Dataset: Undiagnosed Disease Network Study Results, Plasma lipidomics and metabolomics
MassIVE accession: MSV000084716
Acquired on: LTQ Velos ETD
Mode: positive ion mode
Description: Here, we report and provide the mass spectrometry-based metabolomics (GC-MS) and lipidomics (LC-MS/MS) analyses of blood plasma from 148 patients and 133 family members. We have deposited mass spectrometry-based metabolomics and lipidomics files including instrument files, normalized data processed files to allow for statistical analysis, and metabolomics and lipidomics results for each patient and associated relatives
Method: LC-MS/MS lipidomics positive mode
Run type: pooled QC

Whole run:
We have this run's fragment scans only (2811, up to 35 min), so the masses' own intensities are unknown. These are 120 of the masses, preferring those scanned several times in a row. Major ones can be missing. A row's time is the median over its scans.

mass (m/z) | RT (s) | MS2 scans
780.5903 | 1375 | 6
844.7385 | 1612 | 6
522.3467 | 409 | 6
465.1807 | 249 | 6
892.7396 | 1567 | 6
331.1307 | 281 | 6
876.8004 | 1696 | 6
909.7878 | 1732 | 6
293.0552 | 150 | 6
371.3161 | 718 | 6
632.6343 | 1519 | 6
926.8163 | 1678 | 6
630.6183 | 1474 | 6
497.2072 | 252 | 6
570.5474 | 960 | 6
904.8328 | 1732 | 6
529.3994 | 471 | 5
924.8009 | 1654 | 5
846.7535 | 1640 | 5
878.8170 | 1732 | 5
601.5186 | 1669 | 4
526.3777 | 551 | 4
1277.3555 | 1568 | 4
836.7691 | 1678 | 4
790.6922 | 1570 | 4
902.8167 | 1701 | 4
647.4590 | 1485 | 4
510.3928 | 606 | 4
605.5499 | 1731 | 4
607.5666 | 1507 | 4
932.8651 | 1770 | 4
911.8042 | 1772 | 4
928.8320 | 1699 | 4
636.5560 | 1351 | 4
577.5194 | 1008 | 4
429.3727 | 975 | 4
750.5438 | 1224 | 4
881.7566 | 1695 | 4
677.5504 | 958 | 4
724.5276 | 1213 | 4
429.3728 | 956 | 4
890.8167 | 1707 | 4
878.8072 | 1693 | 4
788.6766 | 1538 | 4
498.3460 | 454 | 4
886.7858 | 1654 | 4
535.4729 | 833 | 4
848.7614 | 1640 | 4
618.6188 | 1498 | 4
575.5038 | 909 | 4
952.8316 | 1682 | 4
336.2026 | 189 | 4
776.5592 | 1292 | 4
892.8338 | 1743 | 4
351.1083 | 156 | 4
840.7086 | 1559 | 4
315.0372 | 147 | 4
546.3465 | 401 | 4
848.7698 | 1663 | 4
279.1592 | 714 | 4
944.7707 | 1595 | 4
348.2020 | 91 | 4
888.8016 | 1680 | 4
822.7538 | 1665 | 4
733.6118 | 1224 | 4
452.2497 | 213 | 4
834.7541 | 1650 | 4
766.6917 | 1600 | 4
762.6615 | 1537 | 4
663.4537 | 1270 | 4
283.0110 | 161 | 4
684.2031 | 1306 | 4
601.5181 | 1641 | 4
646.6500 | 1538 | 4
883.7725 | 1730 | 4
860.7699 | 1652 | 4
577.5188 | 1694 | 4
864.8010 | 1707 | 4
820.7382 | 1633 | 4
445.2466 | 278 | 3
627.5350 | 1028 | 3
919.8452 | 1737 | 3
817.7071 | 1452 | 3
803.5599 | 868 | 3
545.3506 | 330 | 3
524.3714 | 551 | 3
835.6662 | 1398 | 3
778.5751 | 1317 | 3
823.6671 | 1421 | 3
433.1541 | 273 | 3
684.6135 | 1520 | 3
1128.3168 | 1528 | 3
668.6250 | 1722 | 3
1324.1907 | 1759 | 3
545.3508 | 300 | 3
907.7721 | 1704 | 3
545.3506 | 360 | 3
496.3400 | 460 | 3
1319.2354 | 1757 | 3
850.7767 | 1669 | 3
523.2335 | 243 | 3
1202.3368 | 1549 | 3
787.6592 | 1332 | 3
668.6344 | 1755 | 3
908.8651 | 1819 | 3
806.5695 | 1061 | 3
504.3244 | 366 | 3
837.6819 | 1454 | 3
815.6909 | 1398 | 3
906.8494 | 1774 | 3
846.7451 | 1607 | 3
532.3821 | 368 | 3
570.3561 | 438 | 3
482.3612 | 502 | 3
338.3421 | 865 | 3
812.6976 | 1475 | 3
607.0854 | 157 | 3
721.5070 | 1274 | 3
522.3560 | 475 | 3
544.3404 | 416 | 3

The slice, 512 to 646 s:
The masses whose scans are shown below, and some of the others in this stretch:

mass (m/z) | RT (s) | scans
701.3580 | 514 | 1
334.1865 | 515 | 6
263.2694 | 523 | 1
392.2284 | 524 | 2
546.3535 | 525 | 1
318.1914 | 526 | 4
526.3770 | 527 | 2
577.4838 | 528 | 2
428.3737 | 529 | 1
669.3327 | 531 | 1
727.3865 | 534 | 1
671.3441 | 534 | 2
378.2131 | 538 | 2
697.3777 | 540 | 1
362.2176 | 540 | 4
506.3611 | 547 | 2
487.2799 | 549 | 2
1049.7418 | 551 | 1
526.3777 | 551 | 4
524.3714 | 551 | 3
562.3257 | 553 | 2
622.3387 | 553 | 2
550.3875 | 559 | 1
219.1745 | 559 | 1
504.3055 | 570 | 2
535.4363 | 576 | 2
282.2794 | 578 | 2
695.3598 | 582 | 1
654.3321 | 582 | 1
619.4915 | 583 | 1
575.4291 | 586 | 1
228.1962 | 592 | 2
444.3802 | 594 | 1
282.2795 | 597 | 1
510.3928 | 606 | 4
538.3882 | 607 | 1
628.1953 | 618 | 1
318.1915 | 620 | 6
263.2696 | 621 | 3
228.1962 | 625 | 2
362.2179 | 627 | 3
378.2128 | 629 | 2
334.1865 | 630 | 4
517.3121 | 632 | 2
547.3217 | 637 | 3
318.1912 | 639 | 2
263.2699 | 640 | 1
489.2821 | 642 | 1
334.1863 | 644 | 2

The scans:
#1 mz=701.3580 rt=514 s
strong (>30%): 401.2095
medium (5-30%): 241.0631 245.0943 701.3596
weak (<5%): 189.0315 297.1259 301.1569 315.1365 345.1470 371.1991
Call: Tentative composition C35H59O10P2+.
Peaks: m/z 189.0315 C7H10O4P+; m/z 241.0631 C11H14O4P+; m/z 245.0943 C11H18O4P+; m/z 401.2095 C20H34O6P+; m/z 701.3596 precursor

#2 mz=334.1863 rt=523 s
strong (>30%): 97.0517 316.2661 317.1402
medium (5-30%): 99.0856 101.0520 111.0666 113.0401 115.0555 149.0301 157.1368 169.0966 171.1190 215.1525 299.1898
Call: Low-mass fragments fit 111.0666 C4H7N4+.

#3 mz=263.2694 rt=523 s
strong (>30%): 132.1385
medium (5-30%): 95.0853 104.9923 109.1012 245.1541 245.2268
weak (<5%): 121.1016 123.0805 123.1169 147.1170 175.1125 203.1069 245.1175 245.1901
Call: Tentative composition C14H35N2O2+.
Peaks: m/z 95.0853 C7H11+; m/z 109.1012 C8H13+; m/z 123.1169 C9H15+; m/z 132.1385 C7H18NO+

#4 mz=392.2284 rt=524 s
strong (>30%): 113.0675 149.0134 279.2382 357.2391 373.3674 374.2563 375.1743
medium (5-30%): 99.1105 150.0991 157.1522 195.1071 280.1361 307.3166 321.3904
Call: Tentative composition C18H34NO8+. A better scan would help confirm this. Much of the strong signal is not assigned to this ion.

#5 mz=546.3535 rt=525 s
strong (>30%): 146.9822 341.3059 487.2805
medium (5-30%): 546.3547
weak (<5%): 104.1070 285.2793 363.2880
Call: Likely the lipid LPC 18:0 (C26H54NO7P, [M+Na]+).
Peaks: m/z 146.9822 C2H5NaO4P+; m/z 341.3059 C21H41O3+; m/z 487.2805 C23H45NaO7P+; m/z 546.3547 precursor

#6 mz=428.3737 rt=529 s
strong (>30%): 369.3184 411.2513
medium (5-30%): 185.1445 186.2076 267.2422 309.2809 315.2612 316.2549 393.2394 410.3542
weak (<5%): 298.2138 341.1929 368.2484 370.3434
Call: Tentative composition C25H50NO4+. Much of the strong signal is not assigned to this ion.

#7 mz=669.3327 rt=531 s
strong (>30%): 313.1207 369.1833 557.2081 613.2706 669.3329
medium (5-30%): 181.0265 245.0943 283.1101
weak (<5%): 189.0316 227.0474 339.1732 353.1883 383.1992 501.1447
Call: Losses from the precursor: C4H8 to 613.2706. Candidate ion formulas, none certain: C34H55O9P2+ 0.13.

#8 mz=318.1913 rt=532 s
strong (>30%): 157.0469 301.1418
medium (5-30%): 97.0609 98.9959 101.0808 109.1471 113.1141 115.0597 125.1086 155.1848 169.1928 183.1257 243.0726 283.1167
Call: The ion is C15H28NO6+. A better scan would help confirm this. Much of the strong signal is not assigned to this ion.

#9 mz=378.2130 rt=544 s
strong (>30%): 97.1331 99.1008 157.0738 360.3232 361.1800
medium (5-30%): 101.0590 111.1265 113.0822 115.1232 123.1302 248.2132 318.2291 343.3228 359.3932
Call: Low-mass fragments fit 115.1232 C6H15N2+, 113.0822 C4H9N4+.

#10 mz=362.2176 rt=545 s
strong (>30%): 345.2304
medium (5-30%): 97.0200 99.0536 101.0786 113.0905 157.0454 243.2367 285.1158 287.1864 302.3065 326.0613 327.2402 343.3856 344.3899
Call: The ion is C17H32NO7+. A better scan would help confirm this. Much of the strong signal is not assigned to this ion.

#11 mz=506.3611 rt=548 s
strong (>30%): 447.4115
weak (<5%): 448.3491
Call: The ion is C26H53NO6P+. A better scan would help confirm this.

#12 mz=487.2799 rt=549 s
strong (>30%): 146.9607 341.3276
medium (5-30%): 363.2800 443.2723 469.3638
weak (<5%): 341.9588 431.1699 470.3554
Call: Tentative composition C23H45NaO7P+. A better scan would help confirm this.

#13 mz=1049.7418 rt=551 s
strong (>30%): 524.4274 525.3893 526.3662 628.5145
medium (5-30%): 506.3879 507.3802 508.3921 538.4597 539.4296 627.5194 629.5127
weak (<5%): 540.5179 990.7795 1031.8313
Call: Tentative composition C52H109N2O14P2+. What was isolated is the M+2 isotope of that ion.

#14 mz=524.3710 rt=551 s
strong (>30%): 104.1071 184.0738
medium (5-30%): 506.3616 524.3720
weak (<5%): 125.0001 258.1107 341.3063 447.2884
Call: Fragments are those of a lysophosphatidylcholine. Mass fits LPC 18:0, C26H54NO7P, as [M+H]+.
Peaks: m/z 104.1071 C5H14NO+; m/z 184.0738 C5H15NO4P+; m/z 506.3616 C26H53NO6P+; m/z 524.3720 precursor

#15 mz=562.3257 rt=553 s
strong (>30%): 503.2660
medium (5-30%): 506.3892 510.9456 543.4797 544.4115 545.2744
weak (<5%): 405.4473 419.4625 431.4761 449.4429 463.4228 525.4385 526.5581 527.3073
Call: Elutes with scan 14, and together they fit one molecule, C26H54NO7P, as [M+H]+ there and [M+K]+ here. The ion is then C26H54KNO7P+.

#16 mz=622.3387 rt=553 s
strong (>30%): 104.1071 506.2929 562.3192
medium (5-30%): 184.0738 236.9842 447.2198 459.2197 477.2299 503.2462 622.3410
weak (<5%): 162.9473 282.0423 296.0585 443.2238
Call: Losses from the precursor: C2H4O2 to 562.3192. Low-mass fragments fit 104.1071 C5H14NO+. Often a marker: 104.1071 (choline); isomers are possible.

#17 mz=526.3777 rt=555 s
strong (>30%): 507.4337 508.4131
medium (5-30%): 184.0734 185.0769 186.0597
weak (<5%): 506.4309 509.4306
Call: Tentative composition C26H55NO7P+. What was isolated is the M+2 isotope of that ion.

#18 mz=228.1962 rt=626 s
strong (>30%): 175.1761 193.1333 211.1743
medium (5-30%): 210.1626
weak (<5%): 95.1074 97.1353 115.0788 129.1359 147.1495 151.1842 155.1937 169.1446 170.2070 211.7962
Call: Tentative composition C13H26NO2+. Much of the strong signal is not assigned to this ion.

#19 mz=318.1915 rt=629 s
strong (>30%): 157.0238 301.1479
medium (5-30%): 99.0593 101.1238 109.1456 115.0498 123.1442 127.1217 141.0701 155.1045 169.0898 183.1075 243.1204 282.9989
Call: The ion is C15H28NO6+. A better scan would help confirm this. Much of the strong signal is not assigned to this ion.

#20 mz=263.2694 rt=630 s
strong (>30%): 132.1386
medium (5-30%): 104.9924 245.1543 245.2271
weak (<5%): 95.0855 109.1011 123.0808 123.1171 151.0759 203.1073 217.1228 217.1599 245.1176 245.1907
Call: Tentative composition C14H35N2O2+.
Peaks: m/z 132.1386 C7H18NO+

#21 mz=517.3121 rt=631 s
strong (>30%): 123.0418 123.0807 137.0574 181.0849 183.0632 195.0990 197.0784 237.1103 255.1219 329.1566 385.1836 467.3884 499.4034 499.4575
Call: Low-mass fragments fit 123.0807 C8H11O+.

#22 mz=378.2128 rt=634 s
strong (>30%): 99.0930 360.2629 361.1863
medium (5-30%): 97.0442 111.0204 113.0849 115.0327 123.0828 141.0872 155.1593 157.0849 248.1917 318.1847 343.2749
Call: Losses from the precursor: NH3 to 361.1863.

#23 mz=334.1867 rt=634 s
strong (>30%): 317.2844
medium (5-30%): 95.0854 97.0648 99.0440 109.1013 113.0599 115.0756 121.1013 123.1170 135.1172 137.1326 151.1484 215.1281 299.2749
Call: Tentative composition C15H28NO7+. The call may need more than this one scan.

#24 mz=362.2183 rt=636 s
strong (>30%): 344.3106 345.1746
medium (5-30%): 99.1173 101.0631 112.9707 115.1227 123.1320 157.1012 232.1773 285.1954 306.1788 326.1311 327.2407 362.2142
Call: Tentative composition C17H32NO7+. A better scan would help confirm this. Much of the strong signal is not assigned to this ion.

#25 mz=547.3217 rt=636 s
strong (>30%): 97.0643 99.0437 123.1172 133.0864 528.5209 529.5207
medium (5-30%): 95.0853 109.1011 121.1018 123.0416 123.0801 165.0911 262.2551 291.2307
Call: Low-mass fragments fit 133.0864 C6H13O3+, 123.1172 C9H15+, 121.1018 C9H13+, 109.1011 C8H13+, 95.0853 C7H11+. Often a marker: 133.0864 (polyethylene glycol unit); isomers are possible.

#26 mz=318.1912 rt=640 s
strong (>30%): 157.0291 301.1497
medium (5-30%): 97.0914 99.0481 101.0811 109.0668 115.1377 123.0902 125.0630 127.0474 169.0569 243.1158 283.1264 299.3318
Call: The ion is C15H28NO6+. A better scan would help confirm this.

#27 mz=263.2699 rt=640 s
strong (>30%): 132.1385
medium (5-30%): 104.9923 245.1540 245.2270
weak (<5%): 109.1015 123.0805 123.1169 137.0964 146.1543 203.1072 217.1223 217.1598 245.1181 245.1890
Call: Tentative composition C14H35N2O2+.
Peaks: m/z 132.1385 C7H18NO+

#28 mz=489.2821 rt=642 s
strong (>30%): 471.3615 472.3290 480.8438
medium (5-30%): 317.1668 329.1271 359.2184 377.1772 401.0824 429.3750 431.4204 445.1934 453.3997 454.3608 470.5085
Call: Tentative composition C26H42NaO7+. A better scan would help confirm this. Much of the strong signal is not assigned to this ion.

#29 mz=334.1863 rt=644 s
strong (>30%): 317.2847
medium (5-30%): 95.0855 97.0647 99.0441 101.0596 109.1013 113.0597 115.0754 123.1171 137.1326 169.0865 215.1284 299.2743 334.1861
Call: Tentative composition C15H28NO7+. The call may need more than this one scan.
Peaks: m/z 95.0855 C7H11+; m/z 97.0647 C6H9O+; m/z 99.0441 C5H7O2+; m/z 101.0596 C5H9O2+; m/z 109.1013 C8H13+; m/z 113.0597 C6H9O2+; m/z 115.0754 C6H11O2+; m/z 123.1171 C9H15+; m/z 137.1326 C10H17+; m/z 169.0865 C9H13O3+; m/z 215.1284 C11H19O4+; m/z 334.1861 precursor

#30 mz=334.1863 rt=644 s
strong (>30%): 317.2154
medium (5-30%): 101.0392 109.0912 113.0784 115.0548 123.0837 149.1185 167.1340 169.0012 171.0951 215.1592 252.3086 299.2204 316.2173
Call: Low-mass fragments fit 115.0548 C9H7+, 101.0392 C8H5+.

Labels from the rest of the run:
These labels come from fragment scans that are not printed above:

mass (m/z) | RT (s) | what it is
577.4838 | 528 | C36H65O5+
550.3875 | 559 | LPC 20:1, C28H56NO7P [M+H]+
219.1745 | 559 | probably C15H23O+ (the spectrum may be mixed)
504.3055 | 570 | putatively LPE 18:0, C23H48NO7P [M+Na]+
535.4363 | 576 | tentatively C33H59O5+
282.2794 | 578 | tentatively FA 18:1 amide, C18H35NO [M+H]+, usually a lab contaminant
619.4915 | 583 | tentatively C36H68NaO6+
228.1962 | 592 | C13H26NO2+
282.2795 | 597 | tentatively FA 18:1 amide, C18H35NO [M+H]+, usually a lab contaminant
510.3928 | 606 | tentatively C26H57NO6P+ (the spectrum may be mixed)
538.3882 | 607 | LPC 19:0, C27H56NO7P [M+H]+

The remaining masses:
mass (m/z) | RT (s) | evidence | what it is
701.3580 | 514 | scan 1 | tentatively C35H59O10P2+
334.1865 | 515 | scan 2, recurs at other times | no label (perhaps background, or a peak's tail)
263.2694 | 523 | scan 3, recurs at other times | tentatively C14H35N2O2+ (perhaps background, or a peak's tail)
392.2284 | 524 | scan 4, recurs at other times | tentatively C18H34NO8+ (the spectrum may be mixed) (perhaps background, or a peak's tail)
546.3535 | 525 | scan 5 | likely LPC 18:0, C26H54NO7P [M+Na]+
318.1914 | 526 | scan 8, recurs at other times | probably C15H28NO6+ (the spectrum may be mixed) (perhaps background, or a peak's tail)
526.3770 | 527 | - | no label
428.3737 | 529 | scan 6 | tentatively C25H50NO4+ (the spectrum may be mixed)
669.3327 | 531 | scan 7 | no label
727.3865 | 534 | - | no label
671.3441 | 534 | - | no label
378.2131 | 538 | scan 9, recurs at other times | no label (perhaps background, or a peak's tail)
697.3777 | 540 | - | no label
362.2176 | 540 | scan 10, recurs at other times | probably C17H32NO7+ (the spectrum may be mixed) (perhaps background, or a peak's tail)
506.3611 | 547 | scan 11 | probably C26H53NO6P+
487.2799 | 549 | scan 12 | tentatively C23H45NaO7P+
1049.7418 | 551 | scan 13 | perhaps an isotope peak of C52H109N2O14P2+
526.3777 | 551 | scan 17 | perhaps an isotope peak of C26H55NO7P+
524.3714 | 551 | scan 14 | LPC 18:0, C26H54NO7P [M+H]+
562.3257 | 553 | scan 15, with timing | probably [M+K]+ of the molecule that gives 524.3714 (LPC 18:0)
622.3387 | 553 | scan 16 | no label
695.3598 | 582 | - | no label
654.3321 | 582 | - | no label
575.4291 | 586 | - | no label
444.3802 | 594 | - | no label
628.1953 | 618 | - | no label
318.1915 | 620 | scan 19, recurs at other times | probably C15H28NO6+ (the spectrum may be mixed) (perhaps background, or a peak's tail)
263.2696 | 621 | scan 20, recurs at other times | tentatively C14H35N2O2+ (perhaps background, or a peak's tail)
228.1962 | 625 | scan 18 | tentatively C13H26NO2+ (the spectrum may be mixed)
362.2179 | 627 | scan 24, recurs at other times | tentatively C17H32NO7+ (the spectrum may be mixed) (perhaps background, or a peak's tail)
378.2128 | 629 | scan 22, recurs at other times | no label (perhaps background, or a peak's tail)
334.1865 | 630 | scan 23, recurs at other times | tentatively C15H28NO7+ (perhaps background, or a peak's tail)
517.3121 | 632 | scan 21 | no label
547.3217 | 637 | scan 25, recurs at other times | no label (perhaps background, or a peak's tail)
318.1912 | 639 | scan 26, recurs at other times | probably C15H28NO6+ (perhaps background, or a peak's tail)
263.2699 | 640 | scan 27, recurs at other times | tentatively C14H35N2O2+ (perhaps background, or a peak's tail)
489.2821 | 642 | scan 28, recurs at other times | tentatively C26H42NaO7+ (the spectrum may be mixed) (perhaps background, or a peak's tail)
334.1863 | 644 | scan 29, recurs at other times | tentatively C15H28NO7+ (perhaps background, or a peak's tail)

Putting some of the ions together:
- At 551 s, 2 masses probably come from one molecule, LPC 18:0 (C26H54NO7P): 524.3714 [M+H]+ and 562.3257 [M+K]+.